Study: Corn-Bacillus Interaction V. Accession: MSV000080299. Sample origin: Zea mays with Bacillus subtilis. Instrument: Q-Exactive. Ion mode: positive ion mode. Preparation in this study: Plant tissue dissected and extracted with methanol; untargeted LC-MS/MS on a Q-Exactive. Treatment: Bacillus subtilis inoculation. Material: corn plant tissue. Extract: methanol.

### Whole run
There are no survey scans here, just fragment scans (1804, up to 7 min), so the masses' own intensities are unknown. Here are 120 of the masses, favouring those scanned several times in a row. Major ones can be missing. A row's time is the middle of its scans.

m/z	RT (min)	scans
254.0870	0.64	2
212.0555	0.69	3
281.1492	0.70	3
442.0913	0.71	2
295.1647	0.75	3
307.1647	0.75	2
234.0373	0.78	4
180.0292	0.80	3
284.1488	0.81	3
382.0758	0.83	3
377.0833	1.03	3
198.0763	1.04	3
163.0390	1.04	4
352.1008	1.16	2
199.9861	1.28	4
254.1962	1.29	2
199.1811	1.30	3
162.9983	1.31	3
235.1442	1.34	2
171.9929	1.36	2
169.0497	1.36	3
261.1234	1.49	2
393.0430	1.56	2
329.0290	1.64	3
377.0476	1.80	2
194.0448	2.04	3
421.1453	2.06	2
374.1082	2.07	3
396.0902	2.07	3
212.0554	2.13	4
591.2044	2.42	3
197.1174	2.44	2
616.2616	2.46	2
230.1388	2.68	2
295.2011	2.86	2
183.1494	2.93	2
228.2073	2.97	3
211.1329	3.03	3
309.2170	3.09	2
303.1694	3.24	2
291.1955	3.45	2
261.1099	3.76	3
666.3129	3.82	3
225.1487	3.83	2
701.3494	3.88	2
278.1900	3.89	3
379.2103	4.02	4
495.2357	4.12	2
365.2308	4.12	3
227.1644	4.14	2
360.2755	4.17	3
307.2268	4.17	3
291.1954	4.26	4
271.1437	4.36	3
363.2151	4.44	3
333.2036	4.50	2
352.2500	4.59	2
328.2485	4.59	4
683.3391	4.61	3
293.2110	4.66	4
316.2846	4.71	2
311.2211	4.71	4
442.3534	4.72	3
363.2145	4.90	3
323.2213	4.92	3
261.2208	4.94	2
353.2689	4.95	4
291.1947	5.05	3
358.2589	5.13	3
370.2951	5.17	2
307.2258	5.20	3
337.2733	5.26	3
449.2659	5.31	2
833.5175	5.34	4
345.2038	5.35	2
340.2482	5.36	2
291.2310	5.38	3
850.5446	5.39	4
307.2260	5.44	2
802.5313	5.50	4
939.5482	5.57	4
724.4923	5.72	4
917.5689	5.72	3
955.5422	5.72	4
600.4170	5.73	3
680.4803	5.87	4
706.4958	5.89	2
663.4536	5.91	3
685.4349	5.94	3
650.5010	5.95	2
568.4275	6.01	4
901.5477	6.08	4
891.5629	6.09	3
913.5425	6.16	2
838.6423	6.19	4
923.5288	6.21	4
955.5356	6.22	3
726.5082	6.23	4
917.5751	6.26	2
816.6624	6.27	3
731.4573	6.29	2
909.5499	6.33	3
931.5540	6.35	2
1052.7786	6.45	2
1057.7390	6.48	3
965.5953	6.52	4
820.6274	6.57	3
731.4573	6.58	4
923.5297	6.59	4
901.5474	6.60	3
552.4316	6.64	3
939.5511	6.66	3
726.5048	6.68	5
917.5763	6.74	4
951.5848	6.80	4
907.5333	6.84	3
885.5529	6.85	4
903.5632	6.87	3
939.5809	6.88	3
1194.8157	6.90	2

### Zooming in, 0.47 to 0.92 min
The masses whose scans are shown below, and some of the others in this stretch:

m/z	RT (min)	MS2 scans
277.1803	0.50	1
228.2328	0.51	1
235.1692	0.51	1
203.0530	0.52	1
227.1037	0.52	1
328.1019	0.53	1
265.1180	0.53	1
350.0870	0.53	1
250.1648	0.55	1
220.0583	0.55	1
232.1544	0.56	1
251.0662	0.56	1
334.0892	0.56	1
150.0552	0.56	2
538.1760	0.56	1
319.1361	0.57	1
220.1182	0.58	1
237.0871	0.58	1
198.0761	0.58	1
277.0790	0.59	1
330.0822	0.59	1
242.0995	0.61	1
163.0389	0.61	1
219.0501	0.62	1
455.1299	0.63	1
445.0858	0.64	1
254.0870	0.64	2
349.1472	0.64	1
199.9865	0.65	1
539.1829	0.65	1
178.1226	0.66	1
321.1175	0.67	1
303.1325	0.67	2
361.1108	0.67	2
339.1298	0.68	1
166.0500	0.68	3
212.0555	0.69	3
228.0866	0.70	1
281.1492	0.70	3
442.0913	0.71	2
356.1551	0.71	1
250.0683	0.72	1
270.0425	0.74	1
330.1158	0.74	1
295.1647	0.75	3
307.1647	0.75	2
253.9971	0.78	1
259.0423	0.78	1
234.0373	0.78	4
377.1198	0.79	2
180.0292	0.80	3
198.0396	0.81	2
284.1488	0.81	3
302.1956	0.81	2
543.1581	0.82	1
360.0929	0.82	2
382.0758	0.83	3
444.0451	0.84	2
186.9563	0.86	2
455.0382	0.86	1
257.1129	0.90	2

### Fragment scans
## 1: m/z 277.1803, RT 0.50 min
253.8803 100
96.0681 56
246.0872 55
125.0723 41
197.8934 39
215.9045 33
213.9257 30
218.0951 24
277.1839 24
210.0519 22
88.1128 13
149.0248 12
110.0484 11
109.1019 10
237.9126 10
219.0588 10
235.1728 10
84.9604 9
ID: Ion formula probably C17H25O3+. The call may need more than this one scan. Some main peaks are unassigned, so the spectrum may be mixed.

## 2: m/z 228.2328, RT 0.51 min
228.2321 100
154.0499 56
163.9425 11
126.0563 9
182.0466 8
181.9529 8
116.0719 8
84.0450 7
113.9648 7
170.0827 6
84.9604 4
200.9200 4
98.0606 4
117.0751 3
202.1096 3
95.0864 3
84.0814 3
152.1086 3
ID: Ion formula probably C14H30NO+. This scan alone may not settle the call.

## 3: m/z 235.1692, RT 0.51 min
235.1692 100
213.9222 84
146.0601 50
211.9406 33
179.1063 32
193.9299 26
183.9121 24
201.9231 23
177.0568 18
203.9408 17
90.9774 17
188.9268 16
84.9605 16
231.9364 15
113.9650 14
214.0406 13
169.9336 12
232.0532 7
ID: Ion formula probably C15H23O2+. This scan alone may not settle the call. Some main peaks are unassigned, so the spectrum may be mixed.

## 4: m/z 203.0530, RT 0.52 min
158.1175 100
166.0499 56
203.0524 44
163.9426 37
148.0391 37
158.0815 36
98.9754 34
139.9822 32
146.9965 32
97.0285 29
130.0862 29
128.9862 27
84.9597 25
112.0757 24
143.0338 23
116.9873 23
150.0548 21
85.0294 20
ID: No annotation.

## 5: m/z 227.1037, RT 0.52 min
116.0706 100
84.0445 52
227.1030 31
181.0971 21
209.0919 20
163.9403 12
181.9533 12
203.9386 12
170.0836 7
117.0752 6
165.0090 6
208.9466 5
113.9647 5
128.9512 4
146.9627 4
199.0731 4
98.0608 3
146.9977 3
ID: Tentatively PyroGlu-Pro, O=C1CCC(C(=O)N2CCCC2C(=O)O)N1 or a related isomer (C10H14N2O4, [M+H]+). Confidence 0.60.
Possible structures for C10H14N2O4 [M+H]+ (probability):
PyroGlu-Pro, O=C1CCC(C(=O)N2CCCC2C(=O)O)N1 (0.20)
CC1=NC(C(=O)N2CCCC2C(=O)O)CO1 (0.05)
none of these (0.75)
Peak assignments:
84.0445: C4H6NO+
116.0706: C5H10NO2+
181.0971: C9H13N2O2+
209.0919: C10H13N2O3+
227.1030: precursor

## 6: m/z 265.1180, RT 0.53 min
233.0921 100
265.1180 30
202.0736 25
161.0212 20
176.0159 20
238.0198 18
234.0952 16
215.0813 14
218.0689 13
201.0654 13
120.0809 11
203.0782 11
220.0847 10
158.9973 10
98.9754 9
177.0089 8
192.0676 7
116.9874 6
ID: Ion C13H17N2O4+, likely [M+H]+ of C13H16N2O4; structure open. Confidence 0.92. Likely class: Benzodiazepines.
Peak assignments:
120.0809: C8H10N+
201.0654: C11H9N2O2+
202.0736: C11H10N2O2+•
215.0813: C12H11N2O2+
218.0689: C11H10N2O3+•
220.0847: C11H12N2O3+•
233.0921: C12H13N2O3+
265.1180: precursor

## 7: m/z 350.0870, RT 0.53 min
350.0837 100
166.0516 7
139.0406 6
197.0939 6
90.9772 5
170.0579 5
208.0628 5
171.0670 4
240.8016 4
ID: Ion C14H17NNaO8+, likely [M+Na]+ of C14H17NO8; structure open. This ion alone may not settle the call. Confidence 0.89.
Peak assignments:
170.0579: C9H9NNaO+
171.0670: C11H9NO+•
197.0939: C12H14NaO+
350.0837: precursor

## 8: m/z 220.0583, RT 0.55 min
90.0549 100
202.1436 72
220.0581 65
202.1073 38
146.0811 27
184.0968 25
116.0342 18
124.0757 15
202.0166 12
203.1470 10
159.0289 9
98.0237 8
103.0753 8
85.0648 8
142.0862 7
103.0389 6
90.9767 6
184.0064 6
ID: Small ions: 116.0342 C4H6NO3+, 103.0389 C4H7O3+, 98.0237 C4H4NO2+, 90.0549 C3H8NO2+.

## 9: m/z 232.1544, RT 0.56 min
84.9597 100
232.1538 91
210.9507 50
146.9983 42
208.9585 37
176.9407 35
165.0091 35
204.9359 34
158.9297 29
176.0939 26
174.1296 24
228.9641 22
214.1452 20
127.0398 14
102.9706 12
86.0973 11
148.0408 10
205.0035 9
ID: Ion formula probably C11H22NO4+. Some main peaks are unassigned, so the spectrum may be mixed.

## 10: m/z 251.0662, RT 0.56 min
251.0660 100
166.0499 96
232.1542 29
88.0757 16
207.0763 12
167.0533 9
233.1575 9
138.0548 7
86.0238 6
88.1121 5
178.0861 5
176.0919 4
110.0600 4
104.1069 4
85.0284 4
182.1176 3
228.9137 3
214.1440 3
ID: Losses from the precursor: CO2 to 207.0763. Small ions: 86.0238 C3H4NO2+.

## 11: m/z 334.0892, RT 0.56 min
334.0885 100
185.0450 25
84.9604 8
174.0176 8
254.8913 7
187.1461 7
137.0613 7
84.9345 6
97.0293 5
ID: Ion formula probably C14H17NNaO7+. This ion alone may not settle the call. Confidence 0.70.
Peak assignments:
97.0293: C5H5O2+
185.0450: C8H9O5+
334.0885: precursor

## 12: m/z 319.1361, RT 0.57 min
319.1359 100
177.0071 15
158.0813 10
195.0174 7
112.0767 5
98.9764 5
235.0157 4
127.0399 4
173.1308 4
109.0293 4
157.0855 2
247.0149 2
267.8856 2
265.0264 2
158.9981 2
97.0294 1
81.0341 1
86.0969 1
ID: Ion formula probably C12H24NaO8+. This scan alone may not settle the call.

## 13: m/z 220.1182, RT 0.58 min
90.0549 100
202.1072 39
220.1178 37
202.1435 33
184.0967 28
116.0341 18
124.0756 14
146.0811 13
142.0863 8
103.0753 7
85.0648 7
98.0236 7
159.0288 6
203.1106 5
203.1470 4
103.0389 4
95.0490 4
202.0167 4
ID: Likely pantothenic acid, CC(C)(CO)C(O)C(=O)NCCC(=O)O (C9H17NO5, [M+H]+). Confidence 0.84.
Possible structures for C9H17NO5 [M+H]+ (probability):
pantothenic acid, CC(C)(CO)C(O)C(=O)NCCC(=O)O (0.84)
none of these (0.16)
Peak assignments:
85.0648: C5H9O+
90.0549: C3H8NO2+
98.0236: C4H4NO2+
103.0389: C4H7O3+
103.0753: C5H11O2+ (piece *C(O)C(C)(C)CO)
116.0341: C4H6NO3+ (piece *C(=O)NCCC(=O)O)
124.0756: C7H10NO+
142.0863: C7H12NO2+
146.0811: C6H12NO3+ (piece *NC(=O)C(O)C(C)(C)CO)
184.0967: C9H14NO3+
202.1072: C9H16NO4+
220.1178: precursor

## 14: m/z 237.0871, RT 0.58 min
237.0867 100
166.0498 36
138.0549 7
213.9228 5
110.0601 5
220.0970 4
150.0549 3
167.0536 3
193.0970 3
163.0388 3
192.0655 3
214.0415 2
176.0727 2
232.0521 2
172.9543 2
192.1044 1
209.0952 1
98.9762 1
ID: Reads as calcium adduct ion (CaC5H17N4O4+). Confidence 0.54.

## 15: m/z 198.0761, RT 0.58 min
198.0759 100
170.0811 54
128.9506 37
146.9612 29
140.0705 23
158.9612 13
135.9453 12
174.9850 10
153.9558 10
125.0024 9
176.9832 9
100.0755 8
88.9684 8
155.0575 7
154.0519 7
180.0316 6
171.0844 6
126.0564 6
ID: Ion formula probably C9H12NO4+. This ion alone may not settle the call.

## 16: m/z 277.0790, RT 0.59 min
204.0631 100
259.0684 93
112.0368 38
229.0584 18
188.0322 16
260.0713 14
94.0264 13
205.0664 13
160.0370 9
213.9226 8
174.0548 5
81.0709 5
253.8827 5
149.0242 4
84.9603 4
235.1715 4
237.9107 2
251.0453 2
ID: Losses from the precursor: H2O to 259.0684. Tentative formulas, best first: C11H14N2NaO5+ 0.45.

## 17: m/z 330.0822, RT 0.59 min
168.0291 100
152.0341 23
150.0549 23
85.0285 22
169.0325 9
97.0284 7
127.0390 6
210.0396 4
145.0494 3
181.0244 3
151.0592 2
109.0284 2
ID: Ion C13H16NO9+, likely [M+H]+ of C13H15NO9; structure open. Confidence 0.82.
Peak assignments:
85.0285: C4H5O2+
97.0284: C5H5O2+
127.0390: C6H7O3+
150.0549: C8H8NO2+
152.0341: C7H6NO3+
168.0291: C7H6NO4+

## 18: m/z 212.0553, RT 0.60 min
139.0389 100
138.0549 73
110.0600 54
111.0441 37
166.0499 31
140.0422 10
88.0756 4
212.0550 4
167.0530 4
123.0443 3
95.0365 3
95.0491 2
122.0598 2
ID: Likely DIMBOA, COc1ccc2c(c1)OC(O)C(=O)N2O (C9H9NO5, [M+H]+). Confidence 0.74.
Possible structures for C9H9NO5 [M+H]+ (probability):
DIMBOA, COc1ccc2c(c1)OC(O)C(=O)N2O (0.74)
2,5-dihydroxy-7-methoxy-4H-1,4-benzoxazin-3-one, COc1cc(O)c2c(c1)OC(O)C(=O)N2 (0.03)
none of these (0.23)
Peak assignments:
110.0600: C6H8NO+
111.0441: C6H7O2+
138.0549: C7H8NO2+
139.0389: C7H7O3+
166.0499: C8H8NO3+
212.0550: precursor

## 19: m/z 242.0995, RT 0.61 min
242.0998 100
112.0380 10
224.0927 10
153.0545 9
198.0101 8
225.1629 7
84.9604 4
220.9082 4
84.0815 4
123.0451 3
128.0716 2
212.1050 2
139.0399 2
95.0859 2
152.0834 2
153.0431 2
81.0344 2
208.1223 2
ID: Elutes with scan 13, and together they fit one molecule, C9H17NO5, as [M+H]+ there and [M+Na]+ here. That would make the ion C9H17NNaO5+.

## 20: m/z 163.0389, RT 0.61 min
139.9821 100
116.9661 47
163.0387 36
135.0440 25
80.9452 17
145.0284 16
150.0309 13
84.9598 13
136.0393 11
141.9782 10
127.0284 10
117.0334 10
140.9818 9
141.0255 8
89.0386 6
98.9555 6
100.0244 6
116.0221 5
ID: Ion formula probably C9H7O3+. Some main peaks are unassigned, so the spectrum may be mixed.

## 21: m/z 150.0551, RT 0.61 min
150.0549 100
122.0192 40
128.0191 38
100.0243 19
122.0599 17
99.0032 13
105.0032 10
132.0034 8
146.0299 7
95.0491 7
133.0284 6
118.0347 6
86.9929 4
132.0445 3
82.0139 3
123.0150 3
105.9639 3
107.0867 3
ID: Ion formula probably C8H8NO2+. This scan alone may not settle the call.

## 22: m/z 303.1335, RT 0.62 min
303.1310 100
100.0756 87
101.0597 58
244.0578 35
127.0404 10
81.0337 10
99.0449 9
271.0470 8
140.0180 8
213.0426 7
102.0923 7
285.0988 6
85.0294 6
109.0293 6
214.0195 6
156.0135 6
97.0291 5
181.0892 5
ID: Ion formula probably C14H20N2NaO4+. This ion alone may not settle the call. Confidence 0.78.
Peak assignments:
81.0337: C5H5O+
85.0294: C4H5O2+
97.0291: C5H5O2+
99.0449: C5H7O2+
100.0756: C5H10NO+
101.0597: C5H9O2+
102.0923: C5H12NO+
109.0293: C6H5O2+
244.0578: C11H11NNaO4+
303.1310: precursor

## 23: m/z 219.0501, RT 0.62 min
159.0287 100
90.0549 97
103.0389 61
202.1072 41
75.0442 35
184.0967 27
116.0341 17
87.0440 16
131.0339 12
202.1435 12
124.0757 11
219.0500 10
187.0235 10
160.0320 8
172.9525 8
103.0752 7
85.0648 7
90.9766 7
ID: Ion C8H11O7+, likely [M+H]+ of C8H10O7; structure open. This scan alone may not settle the call. Confidence 0.72.
Peak assignments:
75.0442: C3H7O2+
85.0648: C5H9O+
87.0440: C4H7O2+
103.0389: C4H7O3+
103.0752: C5H11O2+
131.0339: C5H7O4+
159.0287: C6H7O5+
187.0235: C7H7O6+
219.0500: precursor

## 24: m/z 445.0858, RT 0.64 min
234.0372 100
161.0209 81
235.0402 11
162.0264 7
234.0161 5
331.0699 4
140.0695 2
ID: Comes out with scan 18, and the two masses fit one molecule, C9H9NO5, as [M+H]+ there and [2M+Na]+ here. The ion is then C18H18N2NaO10+.
Peak assignments:
161.0209: C7H6NaO3+
234.0372: C9H9NNaO5+

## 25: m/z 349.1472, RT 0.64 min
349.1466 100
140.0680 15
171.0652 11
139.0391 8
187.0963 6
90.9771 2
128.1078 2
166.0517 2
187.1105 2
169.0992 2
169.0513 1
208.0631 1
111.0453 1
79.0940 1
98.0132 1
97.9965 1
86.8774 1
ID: Ion C13H26NaO9+, likely [M+Na]+ of C13H26O9; structure open. This scan alone may not settle the call. Confidence 0.82.
Peak assignments:
139.0391: C7H7O3+
171.0652: C8H11O4+
187.0963: C9H15O4+
349.1466: precursor

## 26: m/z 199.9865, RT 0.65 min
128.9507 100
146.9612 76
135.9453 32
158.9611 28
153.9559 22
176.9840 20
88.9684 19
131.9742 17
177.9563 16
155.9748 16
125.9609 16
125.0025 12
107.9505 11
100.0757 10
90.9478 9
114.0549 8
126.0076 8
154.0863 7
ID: Likely inorganic or metal-containing ion. Confidence 0.80.

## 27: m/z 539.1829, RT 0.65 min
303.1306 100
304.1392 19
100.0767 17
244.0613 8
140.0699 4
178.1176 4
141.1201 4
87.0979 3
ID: Small ions: 100.0767 C5H10NO+. Tentative formulas, best first: C19H31N4O14+ 0.09.

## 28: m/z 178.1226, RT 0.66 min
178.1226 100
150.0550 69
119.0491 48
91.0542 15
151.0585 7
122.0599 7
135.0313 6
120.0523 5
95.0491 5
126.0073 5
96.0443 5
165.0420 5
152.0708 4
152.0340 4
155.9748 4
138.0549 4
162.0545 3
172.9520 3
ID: Ion C11H16NO+, likely [M+H]+ of C11H15NO; structure open.

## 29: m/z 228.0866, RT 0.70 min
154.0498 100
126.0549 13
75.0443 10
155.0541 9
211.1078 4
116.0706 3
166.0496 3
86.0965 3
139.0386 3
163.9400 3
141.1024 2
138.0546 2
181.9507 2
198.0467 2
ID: Ion C10H14NO5+, likely [M+H]+ of C10H13NO5; structure open. Confidence 0.94.
Peak assignments:
75.0443: C3H7O2+
126.0549: C6H8NO2+
154.0498: C7H8NO3+

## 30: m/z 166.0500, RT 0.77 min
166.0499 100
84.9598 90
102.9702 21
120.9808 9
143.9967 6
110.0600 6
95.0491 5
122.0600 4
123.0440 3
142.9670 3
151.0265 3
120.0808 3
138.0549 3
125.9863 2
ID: Reads as calcium adduct ion (CaC2H12N3O3+). Confidence 0.59.

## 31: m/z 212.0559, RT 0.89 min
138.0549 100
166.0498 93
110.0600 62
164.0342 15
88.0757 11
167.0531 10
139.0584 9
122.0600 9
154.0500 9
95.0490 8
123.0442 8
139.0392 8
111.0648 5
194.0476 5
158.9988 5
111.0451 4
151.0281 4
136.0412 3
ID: Likely DIMBOA, COc1ccc2c(c1)OC(O)C(=O)N2O (C9H9NO5, [M+H]+). Confidence 0.78.
Possible structures for C9H9NO5 [M+H]+ (probability):
DIMBOA, COc1ccc2c(c1)OC(O)C(=O)N2O (0.78)
none of these (0.22)
Peak assignments:
95.0490: C6H7O+
110.0600: C6H8NO+
111.0451: C6H7O2+
122.0600: C7H8NO+
123.0442: C7H7O2+
138.0549: C7H8NO2+
139.0392: C7H7O3+
154.0500: C7H8NO3+
164.0342: C8H6NO3+
166.0498: C8H8NO3+

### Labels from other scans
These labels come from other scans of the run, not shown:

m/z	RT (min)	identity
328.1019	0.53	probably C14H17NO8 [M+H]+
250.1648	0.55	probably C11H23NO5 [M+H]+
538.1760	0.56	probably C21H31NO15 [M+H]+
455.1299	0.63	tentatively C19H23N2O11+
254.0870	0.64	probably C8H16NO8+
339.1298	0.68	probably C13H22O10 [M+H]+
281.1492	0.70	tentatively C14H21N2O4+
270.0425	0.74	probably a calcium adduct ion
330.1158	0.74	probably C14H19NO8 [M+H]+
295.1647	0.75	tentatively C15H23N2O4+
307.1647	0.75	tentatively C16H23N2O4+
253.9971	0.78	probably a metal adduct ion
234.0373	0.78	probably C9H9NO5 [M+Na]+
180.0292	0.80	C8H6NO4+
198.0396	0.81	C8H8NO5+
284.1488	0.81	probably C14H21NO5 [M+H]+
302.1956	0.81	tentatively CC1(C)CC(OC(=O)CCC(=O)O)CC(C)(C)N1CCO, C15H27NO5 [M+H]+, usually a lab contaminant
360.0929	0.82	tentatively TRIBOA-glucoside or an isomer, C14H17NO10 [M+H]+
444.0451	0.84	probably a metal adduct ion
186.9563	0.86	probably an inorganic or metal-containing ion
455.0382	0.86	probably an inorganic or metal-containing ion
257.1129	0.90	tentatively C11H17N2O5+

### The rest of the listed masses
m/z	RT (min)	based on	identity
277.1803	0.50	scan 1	tentatively C17H25O3+ (the spectrum may be mixed)
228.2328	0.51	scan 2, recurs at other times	tentatively C14H30NO+ (perhaps background, or a peak's tail)
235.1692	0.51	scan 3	tentatively C15H23O2+ (the spectrum may be mixed)
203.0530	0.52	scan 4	unassigned
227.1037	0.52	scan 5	tentatively PyroGlu-Pro or an isomer, C10H14N2O4 [M+H]+
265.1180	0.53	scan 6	probably C13H16N2O4 [M+H]+
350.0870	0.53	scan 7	probably C14H17NO8 [M+Na]+
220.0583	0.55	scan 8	unassigned
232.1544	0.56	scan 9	tentatively C11H22NO4+ (the spectrum may be mixed)
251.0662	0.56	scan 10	unassigned
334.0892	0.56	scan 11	tentatively C14H17NNaO7+
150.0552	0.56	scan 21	tentatively C8H8NO2+
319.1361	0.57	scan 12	tentatively C12H24NaO8+
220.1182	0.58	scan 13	likely pantothenic acid, C9H17NO5 [M+H]+
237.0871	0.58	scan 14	probably a calcium adduct ion
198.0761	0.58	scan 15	tentatively C9H12NO4+
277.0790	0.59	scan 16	unassigned
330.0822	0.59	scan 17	probably C13H15NO9 [M+H]+
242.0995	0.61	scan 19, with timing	probably [M+Na]+ of the molecule that gives 220.1182 (likely pantothenic acid)
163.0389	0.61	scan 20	tentatively C9H7O3+ (the spectrum may be mixed)
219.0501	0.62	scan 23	probably C8H10O7 [M+H]+
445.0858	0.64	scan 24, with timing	probably [2M+Na]+ of the molecule that gives 212.0555 (likely DIMBOA)
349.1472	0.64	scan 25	probably C13H26O9 [M+Na]+
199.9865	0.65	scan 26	probably an inorganic or metal-containing ion
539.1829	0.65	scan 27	unassigned
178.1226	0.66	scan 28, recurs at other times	probably C11H15NO [M+H]+ (perhaps background, or a peak's tail)
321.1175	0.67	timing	probably [M+H-H2O]+ of the molecule that gives 339.1298 (C13H22O10)
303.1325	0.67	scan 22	tentatively C14H20N2NaO4+
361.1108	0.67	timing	probably [M+Na]+ of the molecule that gives 339.1298 (C13H22O10)
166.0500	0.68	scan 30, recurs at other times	probably a calcium adduct ion (perhaps background, or a peak's tail)
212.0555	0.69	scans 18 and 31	likely DIMBOA, C9H9NO5 [M+H]+
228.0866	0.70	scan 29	probably C10H13NO5 [M+H]+
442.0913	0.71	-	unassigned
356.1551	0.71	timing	probably [M+NH4]+ of the molecule that gives 339.1298 (C13H22O10)
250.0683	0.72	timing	probably [M+Na]+ of the molecule that gives 228.0866 (C10H13NO5)
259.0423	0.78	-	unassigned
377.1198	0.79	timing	probably [M+NH4]+ of the molecule that gives 360.0929 (tentatively TRIBOA-glucoside or an isomer)
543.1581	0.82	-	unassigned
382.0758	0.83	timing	probably [M+Na]+ of the molecule that gives 360.0929 (tentatively TRIBOA-glucoside or an isomer)

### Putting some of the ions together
- At 0.58 min, 2 masses probably come from one molecule, likely pantothenic acid (C9H17NO5): 220.1182 [M+H]+ and 242.0995 [M+Na]+.
- At 0.68 min, 4 masses probably come from one molecule, C13H22O10: 339.1298 [M+H]+, 361.1108 [M+Na]+, 356.1551 [M+NH4]+ and 321.1175 [M+H-H2O]+.
- At 0.69 min, 2 masses probably come from one molecule, likely DIMBOA (C9H9NO5): 212.0555 [M+H]+ and 445.0858 [2M+Na]+.
- At 0.70 min, 2 masses probably come from one molecule, C10H13NO5: 228.0866 [M+H]+ and 250.0683 [M+Na]+.
- At 0.82 min, 3 masses probably come from one molecule, tentatively TRIBOA-glucoside or an isomer (C14H17NO10): 360.0929 [M+H]+, 382.0758 [M+Na]+ and 377.1198 [M+NH4]+.